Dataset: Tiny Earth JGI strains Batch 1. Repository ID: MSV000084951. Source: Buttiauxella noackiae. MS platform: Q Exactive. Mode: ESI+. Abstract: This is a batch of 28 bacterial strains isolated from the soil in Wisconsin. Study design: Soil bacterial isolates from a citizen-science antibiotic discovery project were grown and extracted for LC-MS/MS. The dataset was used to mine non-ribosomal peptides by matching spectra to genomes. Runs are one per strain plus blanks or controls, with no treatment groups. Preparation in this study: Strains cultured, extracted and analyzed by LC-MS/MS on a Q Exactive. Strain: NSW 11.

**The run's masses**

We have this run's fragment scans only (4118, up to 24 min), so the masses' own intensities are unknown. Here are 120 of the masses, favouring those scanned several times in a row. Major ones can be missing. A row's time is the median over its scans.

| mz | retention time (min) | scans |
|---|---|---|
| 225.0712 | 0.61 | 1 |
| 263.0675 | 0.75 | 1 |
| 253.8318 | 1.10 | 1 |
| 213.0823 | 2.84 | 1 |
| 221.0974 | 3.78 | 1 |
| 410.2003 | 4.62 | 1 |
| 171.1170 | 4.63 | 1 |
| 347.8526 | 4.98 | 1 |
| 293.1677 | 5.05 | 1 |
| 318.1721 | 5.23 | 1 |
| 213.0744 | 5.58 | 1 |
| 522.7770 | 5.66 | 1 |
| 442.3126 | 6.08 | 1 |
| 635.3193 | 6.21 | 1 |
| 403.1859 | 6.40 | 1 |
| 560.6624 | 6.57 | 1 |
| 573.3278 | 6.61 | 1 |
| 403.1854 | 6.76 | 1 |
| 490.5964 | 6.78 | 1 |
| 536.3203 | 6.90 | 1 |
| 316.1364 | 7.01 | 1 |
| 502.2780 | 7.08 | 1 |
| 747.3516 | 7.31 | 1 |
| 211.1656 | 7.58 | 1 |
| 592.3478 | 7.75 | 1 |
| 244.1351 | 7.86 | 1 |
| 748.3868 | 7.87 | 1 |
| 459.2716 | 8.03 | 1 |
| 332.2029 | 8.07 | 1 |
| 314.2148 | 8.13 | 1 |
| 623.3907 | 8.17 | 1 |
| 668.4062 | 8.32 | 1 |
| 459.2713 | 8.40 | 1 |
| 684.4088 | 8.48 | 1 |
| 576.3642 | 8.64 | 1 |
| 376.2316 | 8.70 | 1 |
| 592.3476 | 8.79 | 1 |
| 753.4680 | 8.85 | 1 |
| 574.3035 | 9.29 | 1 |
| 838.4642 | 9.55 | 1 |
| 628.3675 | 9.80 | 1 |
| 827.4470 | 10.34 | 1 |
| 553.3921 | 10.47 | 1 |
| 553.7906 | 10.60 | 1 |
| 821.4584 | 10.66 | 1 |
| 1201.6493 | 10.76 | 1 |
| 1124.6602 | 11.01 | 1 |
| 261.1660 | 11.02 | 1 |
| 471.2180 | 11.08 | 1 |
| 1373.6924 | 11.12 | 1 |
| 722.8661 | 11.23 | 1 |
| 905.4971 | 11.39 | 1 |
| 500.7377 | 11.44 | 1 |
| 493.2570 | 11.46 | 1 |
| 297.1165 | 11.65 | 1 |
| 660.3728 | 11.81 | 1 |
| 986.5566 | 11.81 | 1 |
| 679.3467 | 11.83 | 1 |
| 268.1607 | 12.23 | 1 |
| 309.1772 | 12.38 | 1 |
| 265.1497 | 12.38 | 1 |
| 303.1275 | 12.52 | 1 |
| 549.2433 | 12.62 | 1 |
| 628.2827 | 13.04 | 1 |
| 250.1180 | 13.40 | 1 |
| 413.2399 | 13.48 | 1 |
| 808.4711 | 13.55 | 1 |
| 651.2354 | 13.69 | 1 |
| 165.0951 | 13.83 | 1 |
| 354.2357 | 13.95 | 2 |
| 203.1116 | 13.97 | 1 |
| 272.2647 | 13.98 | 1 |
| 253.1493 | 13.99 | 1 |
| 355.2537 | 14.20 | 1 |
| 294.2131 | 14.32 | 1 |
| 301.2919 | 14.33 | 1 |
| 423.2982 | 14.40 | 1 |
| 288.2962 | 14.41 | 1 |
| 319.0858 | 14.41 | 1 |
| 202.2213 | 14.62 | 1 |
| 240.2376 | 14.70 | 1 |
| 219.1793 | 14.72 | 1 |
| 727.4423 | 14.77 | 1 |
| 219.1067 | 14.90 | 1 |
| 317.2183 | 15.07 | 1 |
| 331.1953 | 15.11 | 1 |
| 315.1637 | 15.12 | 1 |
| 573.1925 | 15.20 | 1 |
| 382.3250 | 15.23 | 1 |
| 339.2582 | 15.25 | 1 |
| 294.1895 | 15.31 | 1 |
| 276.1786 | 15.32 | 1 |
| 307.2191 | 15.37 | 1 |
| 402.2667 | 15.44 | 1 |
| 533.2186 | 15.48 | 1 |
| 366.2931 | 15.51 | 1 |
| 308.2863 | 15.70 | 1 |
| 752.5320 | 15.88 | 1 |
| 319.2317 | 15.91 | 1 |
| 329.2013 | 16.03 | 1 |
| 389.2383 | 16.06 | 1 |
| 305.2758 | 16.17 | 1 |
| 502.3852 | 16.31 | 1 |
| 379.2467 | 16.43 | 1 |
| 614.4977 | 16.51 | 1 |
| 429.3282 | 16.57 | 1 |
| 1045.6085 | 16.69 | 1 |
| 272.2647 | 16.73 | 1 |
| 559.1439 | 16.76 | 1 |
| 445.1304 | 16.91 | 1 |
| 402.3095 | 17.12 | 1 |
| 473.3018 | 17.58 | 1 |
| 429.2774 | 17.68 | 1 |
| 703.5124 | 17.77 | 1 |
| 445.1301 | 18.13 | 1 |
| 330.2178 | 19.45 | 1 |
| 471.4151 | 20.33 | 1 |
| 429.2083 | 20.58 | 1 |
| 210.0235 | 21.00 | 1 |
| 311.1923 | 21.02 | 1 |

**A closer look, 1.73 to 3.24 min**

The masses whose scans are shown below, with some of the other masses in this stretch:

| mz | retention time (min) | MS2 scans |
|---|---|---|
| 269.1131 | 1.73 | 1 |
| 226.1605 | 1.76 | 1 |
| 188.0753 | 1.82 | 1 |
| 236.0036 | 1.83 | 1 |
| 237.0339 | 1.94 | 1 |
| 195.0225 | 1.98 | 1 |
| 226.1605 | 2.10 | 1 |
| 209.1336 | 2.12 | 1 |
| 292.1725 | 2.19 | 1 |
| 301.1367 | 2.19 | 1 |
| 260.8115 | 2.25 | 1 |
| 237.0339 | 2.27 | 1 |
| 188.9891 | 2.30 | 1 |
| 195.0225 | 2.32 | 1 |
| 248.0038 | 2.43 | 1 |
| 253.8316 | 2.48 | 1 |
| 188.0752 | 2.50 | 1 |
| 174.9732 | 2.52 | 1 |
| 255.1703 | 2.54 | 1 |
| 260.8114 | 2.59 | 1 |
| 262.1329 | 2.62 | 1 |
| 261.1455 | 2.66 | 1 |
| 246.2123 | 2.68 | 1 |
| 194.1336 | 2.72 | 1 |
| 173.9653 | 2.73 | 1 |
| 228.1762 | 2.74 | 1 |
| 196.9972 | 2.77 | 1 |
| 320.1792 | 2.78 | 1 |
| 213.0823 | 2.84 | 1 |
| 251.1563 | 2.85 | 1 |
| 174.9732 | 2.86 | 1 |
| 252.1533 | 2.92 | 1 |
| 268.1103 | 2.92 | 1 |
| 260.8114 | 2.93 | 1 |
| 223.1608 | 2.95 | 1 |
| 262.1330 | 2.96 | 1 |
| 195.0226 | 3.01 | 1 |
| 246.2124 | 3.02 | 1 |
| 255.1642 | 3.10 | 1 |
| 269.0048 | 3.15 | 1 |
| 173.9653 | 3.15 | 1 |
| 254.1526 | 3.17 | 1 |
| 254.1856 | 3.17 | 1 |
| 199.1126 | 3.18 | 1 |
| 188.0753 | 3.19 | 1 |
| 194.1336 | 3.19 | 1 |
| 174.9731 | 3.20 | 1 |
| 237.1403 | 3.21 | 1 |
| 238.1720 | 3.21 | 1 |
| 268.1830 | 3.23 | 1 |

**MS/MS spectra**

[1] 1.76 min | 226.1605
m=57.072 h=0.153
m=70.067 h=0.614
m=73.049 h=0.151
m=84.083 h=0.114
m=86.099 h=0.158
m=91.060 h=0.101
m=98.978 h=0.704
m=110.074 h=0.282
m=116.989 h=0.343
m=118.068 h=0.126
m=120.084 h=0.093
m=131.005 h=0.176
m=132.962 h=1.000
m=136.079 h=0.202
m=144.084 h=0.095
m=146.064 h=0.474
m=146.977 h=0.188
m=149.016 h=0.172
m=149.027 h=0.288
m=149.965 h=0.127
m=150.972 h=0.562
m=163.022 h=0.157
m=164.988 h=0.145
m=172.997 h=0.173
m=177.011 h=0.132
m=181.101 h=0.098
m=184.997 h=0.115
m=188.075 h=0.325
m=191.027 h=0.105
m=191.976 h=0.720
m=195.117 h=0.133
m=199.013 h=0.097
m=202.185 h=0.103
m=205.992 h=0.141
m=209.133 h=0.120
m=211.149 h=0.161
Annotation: Precursor loses NH3 to 209.133, CH5N to 195.117. Formula: undetermined. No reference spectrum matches.

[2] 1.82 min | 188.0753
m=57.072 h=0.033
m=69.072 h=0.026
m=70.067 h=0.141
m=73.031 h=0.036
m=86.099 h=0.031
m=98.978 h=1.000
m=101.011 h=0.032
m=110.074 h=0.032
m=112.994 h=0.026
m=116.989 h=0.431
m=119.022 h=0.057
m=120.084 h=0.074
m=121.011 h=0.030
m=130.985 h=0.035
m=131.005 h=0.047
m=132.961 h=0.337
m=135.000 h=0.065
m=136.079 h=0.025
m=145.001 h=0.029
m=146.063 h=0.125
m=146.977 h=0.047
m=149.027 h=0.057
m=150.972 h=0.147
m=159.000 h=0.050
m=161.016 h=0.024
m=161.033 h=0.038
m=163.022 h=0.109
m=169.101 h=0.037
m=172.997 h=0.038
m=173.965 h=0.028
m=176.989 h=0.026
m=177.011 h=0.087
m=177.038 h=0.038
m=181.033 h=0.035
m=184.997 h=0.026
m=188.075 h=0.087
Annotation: Best ion formula, uncertain: C8H14NO2S+.
Assigned peaks: 188.075 C8H14NO2S+ (precursor); 146.063 C6H12NOS+ (loss of C2H2O); 98.978 C3HNOS+•

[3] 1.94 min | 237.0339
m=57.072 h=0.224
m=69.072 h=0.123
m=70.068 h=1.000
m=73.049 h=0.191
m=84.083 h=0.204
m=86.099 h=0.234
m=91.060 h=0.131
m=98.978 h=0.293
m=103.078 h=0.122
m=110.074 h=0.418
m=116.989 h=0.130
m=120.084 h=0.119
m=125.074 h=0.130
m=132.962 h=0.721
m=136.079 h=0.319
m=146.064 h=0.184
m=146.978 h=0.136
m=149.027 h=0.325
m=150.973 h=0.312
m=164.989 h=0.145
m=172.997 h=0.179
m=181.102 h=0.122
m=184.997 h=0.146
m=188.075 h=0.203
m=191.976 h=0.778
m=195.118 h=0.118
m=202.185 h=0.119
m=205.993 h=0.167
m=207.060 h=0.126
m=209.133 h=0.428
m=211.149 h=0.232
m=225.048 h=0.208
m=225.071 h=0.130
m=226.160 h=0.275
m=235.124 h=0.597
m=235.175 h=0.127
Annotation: Precursor loses CH5N to 205.993, C2H7N to 191.976. Formula: undetermined. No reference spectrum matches.

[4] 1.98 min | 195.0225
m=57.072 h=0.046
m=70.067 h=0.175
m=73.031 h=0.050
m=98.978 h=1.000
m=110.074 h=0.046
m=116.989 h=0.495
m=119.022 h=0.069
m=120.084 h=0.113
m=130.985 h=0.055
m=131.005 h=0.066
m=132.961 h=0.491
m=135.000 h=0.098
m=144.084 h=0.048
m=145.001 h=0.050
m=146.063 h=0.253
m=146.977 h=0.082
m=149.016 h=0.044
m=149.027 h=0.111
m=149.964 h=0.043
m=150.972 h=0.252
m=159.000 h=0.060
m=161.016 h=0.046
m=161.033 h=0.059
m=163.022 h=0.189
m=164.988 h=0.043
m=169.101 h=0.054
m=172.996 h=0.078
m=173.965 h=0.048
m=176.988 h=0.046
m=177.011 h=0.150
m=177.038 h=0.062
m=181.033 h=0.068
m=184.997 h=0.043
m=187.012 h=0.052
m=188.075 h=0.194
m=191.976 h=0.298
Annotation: Best ion formula, uncertain: C8H7N2O2S+.

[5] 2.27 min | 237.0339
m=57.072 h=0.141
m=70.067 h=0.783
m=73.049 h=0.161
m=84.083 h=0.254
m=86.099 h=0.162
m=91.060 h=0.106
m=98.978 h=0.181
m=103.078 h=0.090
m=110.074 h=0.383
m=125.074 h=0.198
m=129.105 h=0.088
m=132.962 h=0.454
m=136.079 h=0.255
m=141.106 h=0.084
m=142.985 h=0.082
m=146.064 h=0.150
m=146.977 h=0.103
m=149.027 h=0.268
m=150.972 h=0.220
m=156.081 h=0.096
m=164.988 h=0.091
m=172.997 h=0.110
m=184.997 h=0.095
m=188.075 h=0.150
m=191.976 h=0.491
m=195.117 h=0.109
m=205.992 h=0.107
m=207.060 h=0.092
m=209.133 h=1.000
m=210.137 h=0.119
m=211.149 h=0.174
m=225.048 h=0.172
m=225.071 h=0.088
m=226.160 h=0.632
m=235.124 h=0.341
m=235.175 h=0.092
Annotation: Precursor loses CH5N to 205.992, C2H7N to 191.976. Formula: undetermined. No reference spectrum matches.

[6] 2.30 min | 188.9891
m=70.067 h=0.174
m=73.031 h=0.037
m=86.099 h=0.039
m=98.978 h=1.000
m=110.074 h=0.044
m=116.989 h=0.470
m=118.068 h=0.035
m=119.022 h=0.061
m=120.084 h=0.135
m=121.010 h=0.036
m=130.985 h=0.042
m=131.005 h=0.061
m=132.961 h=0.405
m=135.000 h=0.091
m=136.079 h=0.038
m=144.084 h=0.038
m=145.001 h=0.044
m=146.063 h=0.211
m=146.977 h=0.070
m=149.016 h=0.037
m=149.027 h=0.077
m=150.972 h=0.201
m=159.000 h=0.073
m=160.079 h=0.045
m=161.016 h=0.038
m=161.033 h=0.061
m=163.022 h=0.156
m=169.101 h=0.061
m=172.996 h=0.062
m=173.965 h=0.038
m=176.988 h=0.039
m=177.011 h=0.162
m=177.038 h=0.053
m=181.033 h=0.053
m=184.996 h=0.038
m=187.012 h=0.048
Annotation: Likely chromium adduct ion: CrC4H10N2OCl+.

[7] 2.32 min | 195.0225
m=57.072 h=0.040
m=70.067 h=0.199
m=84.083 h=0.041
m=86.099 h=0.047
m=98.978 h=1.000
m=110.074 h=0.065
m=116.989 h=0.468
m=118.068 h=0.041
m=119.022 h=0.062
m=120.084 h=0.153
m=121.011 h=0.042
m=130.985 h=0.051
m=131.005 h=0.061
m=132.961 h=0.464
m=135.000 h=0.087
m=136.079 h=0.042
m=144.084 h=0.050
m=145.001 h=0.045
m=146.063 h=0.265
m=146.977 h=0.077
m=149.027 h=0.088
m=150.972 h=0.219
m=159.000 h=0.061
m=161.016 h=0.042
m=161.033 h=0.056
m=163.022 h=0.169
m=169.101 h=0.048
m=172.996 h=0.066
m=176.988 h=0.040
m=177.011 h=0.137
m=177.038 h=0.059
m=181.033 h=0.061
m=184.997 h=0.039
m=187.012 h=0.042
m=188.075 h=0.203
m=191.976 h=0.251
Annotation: Best ion formula, uncertain: C8H7N2O2S+.

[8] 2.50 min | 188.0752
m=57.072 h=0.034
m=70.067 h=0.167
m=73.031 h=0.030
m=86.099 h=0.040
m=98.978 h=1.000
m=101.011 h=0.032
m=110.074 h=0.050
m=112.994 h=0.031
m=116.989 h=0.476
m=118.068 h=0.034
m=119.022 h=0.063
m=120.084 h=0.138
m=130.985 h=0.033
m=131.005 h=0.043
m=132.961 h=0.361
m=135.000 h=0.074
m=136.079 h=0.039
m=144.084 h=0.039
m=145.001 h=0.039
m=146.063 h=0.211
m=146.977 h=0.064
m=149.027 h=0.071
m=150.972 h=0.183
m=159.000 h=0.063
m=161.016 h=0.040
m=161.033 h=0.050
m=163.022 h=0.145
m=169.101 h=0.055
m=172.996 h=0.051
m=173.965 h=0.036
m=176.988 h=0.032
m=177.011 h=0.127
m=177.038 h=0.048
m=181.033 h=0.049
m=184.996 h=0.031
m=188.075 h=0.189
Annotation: Best ion formula, uncertain: C8H14NO2S+.
Assigned peaks: 188.075 C8H14NO2S+ (precursor); 146.063 C6H12NOS+ (loss of C2H2O); 98.978 C3HNOS+•

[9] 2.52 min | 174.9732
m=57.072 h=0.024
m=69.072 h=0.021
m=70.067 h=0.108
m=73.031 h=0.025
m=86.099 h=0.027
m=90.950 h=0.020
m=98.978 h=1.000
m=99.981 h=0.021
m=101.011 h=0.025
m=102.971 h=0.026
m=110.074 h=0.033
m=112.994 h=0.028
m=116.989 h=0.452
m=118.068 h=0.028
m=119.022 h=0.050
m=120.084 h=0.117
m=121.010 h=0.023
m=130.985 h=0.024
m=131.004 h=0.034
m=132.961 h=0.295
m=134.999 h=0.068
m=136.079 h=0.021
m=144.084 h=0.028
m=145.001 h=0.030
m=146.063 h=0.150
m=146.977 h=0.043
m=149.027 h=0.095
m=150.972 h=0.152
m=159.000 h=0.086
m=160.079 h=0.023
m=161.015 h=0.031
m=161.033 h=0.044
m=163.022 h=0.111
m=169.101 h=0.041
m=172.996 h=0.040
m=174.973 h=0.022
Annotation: Likely chromium adduct ion: CrC3H8N2OCl+.

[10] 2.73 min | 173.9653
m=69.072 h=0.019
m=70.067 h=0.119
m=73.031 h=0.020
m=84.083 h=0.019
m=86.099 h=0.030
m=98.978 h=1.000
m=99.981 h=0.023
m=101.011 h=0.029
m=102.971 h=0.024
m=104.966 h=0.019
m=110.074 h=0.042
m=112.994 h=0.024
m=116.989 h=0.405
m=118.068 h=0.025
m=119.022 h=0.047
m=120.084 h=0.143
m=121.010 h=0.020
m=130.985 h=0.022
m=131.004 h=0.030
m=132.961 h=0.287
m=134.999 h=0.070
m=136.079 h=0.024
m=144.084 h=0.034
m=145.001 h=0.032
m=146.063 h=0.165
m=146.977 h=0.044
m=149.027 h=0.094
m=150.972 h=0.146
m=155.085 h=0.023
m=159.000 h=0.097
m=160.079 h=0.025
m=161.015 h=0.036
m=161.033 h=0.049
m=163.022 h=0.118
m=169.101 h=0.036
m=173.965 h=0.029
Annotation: Likely chromium adduct ion: CrC3H7N2OCl+.

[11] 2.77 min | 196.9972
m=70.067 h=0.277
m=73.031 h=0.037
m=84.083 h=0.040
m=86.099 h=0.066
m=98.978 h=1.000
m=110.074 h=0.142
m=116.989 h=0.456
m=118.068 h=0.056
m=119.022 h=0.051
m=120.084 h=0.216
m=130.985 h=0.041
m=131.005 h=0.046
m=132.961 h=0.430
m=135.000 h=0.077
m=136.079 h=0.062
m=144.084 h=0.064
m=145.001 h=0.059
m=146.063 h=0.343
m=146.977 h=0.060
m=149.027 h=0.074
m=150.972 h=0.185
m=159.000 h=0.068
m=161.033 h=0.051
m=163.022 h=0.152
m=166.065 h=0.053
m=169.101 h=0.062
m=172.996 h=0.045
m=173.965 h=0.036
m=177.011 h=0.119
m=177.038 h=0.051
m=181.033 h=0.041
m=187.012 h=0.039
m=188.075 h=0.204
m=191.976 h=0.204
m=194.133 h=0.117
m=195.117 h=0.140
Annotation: Likely chromium adduct ion: CrC6H11NOS+.

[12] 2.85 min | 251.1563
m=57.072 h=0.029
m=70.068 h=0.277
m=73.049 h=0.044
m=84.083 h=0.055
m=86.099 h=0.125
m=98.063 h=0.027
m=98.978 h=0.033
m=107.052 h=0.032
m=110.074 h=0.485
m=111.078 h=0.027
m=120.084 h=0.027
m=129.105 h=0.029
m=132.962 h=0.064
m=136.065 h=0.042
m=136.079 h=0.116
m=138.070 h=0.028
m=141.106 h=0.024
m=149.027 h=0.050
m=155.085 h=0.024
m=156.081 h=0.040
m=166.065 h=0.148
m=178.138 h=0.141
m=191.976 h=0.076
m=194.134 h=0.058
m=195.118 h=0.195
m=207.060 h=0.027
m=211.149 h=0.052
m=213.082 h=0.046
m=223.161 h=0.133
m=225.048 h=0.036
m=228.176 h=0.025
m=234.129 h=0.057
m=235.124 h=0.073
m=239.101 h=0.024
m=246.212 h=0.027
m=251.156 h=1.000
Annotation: Precursor loses NH3 to 234.129, CO to 223.161. Formula: undetermined. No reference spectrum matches.

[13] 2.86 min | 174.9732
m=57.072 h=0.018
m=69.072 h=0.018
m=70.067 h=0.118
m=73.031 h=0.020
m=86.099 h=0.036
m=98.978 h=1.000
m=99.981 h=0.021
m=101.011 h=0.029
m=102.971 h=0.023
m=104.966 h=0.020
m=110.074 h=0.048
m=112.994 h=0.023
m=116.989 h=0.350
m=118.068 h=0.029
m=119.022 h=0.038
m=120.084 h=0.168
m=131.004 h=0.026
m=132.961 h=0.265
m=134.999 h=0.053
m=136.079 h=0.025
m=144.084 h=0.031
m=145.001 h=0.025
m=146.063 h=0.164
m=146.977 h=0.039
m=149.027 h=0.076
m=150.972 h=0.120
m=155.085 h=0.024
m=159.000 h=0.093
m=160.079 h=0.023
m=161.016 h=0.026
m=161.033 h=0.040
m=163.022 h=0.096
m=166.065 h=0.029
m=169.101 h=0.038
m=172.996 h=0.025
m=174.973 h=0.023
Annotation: Likely chromium adduct ion: CrC3H8N2OCl+.

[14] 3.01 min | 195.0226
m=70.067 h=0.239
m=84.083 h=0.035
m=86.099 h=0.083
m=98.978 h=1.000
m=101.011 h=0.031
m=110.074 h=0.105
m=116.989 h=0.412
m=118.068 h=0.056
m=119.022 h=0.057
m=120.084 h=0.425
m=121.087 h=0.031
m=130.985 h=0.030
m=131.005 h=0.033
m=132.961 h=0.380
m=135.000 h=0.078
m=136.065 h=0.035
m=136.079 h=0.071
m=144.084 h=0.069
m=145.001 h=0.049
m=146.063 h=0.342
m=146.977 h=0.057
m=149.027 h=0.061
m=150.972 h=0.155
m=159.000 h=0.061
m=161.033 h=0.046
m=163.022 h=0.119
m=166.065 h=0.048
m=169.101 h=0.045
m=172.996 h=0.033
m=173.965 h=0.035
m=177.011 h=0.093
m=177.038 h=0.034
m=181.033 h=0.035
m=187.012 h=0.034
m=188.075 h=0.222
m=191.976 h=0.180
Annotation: Best ion formula, uncertain: C8H7N2O2S+. Much of the strong signal is not assigned to this ion.

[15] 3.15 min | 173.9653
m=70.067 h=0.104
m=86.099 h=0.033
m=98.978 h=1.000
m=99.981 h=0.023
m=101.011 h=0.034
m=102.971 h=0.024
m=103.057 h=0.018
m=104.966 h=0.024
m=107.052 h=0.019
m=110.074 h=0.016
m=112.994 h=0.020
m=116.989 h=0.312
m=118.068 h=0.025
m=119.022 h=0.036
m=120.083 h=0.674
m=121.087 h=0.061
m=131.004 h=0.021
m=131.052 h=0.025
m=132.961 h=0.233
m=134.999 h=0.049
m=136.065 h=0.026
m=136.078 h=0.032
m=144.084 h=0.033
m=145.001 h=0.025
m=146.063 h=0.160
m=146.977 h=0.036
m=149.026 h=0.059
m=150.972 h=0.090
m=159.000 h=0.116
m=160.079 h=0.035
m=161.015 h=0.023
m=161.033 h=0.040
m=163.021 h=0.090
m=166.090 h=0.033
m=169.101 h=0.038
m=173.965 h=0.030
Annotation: Likely chromium adduct ion: CrC3H7N2OCl+.

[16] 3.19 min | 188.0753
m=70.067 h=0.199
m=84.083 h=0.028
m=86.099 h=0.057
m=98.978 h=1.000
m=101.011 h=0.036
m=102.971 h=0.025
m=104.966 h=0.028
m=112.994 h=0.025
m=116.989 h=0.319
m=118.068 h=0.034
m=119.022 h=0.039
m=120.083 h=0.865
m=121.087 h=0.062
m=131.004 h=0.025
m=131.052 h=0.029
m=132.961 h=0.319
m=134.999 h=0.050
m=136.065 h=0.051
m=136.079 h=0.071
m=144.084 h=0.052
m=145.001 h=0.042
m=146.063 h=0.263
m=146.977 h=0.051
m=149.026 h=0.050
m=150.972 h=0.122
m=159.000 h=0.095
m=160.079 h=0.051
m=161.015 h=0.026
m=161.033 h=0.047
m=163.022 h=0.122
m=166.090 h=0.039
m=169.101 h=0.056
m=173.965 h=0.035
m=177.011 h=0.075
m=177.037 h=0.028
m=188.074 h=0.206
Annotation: Best ion formula, uncertain: C8H14NO2S+.

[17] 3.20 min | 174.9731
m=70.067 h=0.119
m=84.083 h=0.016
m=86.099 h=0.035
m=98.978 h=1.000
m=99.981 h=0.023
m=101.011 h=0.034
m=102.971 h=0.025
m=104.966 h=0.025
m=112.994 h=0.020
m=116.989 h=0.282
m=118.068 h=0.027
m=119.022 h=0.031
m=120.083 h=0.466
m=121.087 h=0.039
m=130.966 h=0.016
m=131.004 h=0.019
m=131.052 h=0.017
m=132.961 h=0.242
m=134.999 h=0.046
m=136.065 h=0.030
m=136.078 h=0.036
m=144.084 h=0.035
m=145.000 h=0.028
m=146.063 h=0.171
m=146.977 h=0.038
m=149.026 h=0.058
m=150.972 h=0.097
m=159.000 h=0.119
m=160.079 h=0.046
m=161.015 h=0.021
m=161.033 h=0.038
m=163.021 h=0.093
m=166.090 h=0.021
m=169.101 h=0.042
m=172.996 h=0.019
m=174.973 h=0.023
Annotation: Likely chromium adduct ion: CrC3H8N2OCl+.

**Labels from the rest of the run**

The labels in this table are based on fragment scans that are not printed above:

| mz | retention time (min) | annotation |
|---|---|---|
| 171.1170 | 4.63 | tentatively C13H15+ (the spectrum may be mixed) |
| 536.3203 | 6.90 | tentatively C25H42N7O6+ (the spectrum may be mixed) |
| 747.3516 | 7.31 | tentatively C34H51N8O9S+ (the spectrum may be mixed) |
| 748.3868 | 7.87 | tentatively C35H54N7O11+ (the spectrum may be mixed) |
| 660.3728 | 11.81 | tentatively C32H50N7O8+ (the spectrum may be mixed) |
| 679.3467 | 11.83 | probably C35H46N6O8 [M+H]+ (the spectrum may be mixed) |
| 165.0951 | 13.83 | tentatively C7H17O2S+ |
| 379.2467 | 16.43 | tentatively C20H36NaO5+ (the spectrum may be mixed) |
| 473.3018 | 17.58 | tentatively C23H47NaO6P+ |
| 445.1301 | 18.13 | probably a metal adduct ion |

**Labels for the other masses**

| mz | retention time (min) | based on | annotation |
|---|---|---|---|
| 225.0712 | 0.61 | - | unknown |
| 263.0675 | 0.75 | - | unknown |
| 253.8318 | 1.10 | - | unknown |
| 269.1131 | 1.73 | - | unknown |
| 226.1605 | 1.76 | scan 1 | unknown |
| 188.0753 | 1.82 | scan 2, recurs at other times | tentatively C8H14NO2S+ (perhaps background, or a peak's tail) |
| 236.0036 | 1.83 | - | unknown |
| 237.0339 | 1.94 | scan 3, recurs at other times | unknown (perhaps background, or a peak's tail) |
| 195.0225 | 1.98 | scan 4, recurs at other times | tentatively C8H7N2O2S+ (perhaps background, or a peak's tail) |
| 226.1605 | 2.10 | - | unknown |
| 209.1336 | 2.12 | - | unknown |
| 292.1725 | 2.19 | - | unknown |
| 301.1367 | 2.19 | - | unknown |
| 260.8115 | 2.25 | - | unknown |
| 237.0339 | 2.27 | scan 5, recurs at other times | unknown (perhaps background, or a peak's tail) |
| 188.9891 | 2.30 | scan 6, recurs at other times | probably a chromium adduct ion (perhaps background, or a peak's tail) |
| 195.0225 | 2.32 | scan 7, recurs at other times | tentatively C8H7N2O2S+ (perhaps background, or a peak's tail) |
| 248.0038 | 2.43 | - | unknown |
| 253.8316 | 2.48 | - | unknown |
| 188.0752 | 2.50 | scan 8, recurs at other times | tentatively C8H14NO2S+ (perhaps background, or a peak's tail) |
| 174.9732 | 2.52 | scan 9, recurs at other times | probably a chromium adduct ion (perhaps background, or a peak's tail) |
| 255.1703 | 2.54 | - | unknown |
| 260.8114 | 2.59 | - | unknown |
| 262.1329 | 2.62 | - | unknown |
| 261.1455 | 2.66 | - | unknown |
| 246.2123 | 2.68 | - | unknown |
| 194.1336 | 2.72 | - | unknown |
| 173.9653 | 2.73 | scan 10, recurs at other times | probably a chromium adduct ion (perhaps background, or a peak's tail) |
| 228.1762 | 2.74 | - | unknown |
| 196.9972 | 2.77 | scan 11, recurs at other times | probably a chromium adduct ion (perhaps background, or a peak's tail) |
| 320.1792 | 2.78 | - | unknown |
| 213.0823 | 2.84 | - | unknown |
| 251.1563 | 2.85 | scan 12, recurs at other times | unknown (perhaps background, or a peak's tail) |
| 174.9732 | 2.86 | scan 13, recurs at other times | probably a chromium adduct ion (perhaps background, or a peak's tail) |
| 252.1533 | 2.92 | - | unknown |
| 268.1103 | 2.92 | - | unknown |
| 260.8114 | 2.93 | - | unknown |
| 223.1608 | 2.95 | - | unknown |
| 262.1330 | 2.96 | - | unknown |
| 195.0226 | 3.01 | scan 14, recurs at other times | tentatively C8H7N2O2S+ (the spectrum may be mixed) (perhaps background, or a peak's tail) |
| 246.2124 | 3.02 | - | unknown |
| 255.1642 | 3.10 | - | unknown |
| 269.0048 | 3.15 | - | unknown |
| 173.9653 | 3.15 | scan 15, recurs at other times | probably a chromium adduct ion (perhaps background, or a peak's tail) |
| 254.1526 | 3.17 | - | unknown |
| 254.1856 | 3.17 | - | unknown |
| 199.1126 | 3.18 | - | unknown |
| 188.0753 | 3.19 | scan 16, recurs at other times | tentatively C8H14NO2S+ (perhaps background, or a peak's tail) |
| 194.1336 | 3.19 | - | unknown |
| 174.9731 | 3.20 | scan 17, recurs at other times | probably a chromium adduct ion (perhaps background, or a peak's tail) |
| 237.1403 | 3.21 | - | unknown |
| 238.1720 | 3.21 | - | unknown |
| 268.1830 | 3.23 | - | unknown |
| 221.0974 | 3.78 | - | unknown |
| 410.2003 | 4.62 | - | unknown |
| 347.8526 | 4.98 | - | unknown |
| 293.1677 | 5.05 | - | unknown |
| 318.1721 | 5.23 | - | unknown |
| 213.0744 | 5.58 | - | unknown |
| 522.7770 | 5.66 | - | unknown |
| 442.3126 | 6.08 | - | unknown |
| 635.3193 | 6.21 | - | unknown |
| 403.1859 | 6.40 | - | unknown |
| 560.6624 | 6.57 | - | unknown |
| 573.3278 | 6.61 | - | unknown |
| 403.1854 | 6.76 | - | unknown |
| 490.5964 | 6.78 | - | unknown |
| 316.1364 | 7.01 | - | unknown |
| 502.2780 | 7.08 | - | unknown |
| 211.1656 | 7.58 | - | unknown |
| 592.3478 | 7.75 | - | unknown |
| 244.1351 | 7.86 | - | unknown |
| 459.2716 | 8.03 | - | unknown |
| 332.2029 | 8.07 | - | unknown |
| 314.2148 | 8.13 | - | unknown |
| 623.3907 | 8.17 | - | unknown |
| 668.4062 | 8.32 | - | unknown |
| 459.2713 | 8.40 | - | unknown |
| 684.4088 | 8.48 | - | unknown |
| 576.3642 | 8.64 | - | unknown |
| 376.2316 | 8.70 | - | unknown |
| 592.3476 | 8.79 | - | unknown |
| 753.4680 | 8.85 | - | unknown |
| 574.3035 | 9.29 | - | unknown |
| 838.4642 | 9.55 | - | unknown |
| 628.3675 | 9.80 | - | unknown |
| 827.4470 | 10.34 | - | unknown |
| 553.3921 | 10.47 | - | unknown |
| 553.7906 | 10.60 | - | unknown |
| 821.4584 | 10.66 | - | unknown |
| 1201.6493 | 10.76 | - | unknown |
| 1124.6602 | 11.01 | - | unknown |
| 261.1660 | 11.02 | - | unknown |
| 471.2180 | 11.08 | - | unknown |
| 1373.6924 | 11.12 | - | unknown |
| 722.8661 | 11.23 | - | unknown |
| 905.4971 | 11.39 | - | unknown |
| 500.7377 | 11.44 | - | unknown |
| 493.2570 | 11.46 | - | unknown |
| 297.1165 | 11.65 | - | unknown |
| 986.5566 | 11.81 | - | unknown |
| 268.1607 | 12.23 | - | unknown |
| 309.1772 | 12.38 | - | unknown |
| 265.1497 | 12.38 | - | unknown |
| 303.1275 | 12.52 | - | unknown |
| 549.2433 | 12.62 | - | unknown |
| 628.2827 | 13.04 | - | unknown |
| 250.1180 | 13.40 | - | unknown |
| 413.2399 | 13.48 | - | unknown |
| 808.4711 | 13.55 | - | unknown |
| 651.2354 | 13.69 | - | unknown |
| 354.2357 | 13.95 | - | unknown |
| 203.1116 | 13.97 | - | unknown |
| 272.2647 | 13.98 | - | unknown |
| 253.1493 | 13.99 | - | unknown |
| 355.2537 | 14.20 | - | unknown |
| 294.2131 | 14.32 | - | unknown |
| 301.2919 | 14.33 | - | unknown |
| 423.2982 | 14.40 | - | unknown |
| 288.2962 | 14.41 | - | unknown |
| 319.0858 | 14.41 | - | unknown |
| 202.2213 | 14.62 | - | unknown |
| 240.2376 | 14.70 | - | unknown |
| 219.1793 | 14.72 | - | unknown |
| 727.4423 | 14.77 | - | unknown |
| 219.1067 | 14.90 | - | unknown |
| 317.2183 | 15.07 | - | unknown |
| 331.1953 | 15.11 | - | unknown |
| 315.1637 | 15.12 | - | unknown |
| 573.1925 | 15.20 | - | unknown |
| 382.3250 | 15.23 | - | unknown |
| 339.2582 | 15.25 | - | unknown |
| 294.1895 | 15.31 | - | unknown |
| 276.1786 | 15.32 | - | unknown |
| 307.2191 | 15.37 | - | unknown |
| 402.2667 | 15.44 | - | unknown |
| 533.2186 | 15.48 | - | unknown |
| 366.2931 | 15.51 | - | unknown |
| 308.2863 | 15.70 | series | probably an ethoxylated polymer, in a series with steps of C2H4O |
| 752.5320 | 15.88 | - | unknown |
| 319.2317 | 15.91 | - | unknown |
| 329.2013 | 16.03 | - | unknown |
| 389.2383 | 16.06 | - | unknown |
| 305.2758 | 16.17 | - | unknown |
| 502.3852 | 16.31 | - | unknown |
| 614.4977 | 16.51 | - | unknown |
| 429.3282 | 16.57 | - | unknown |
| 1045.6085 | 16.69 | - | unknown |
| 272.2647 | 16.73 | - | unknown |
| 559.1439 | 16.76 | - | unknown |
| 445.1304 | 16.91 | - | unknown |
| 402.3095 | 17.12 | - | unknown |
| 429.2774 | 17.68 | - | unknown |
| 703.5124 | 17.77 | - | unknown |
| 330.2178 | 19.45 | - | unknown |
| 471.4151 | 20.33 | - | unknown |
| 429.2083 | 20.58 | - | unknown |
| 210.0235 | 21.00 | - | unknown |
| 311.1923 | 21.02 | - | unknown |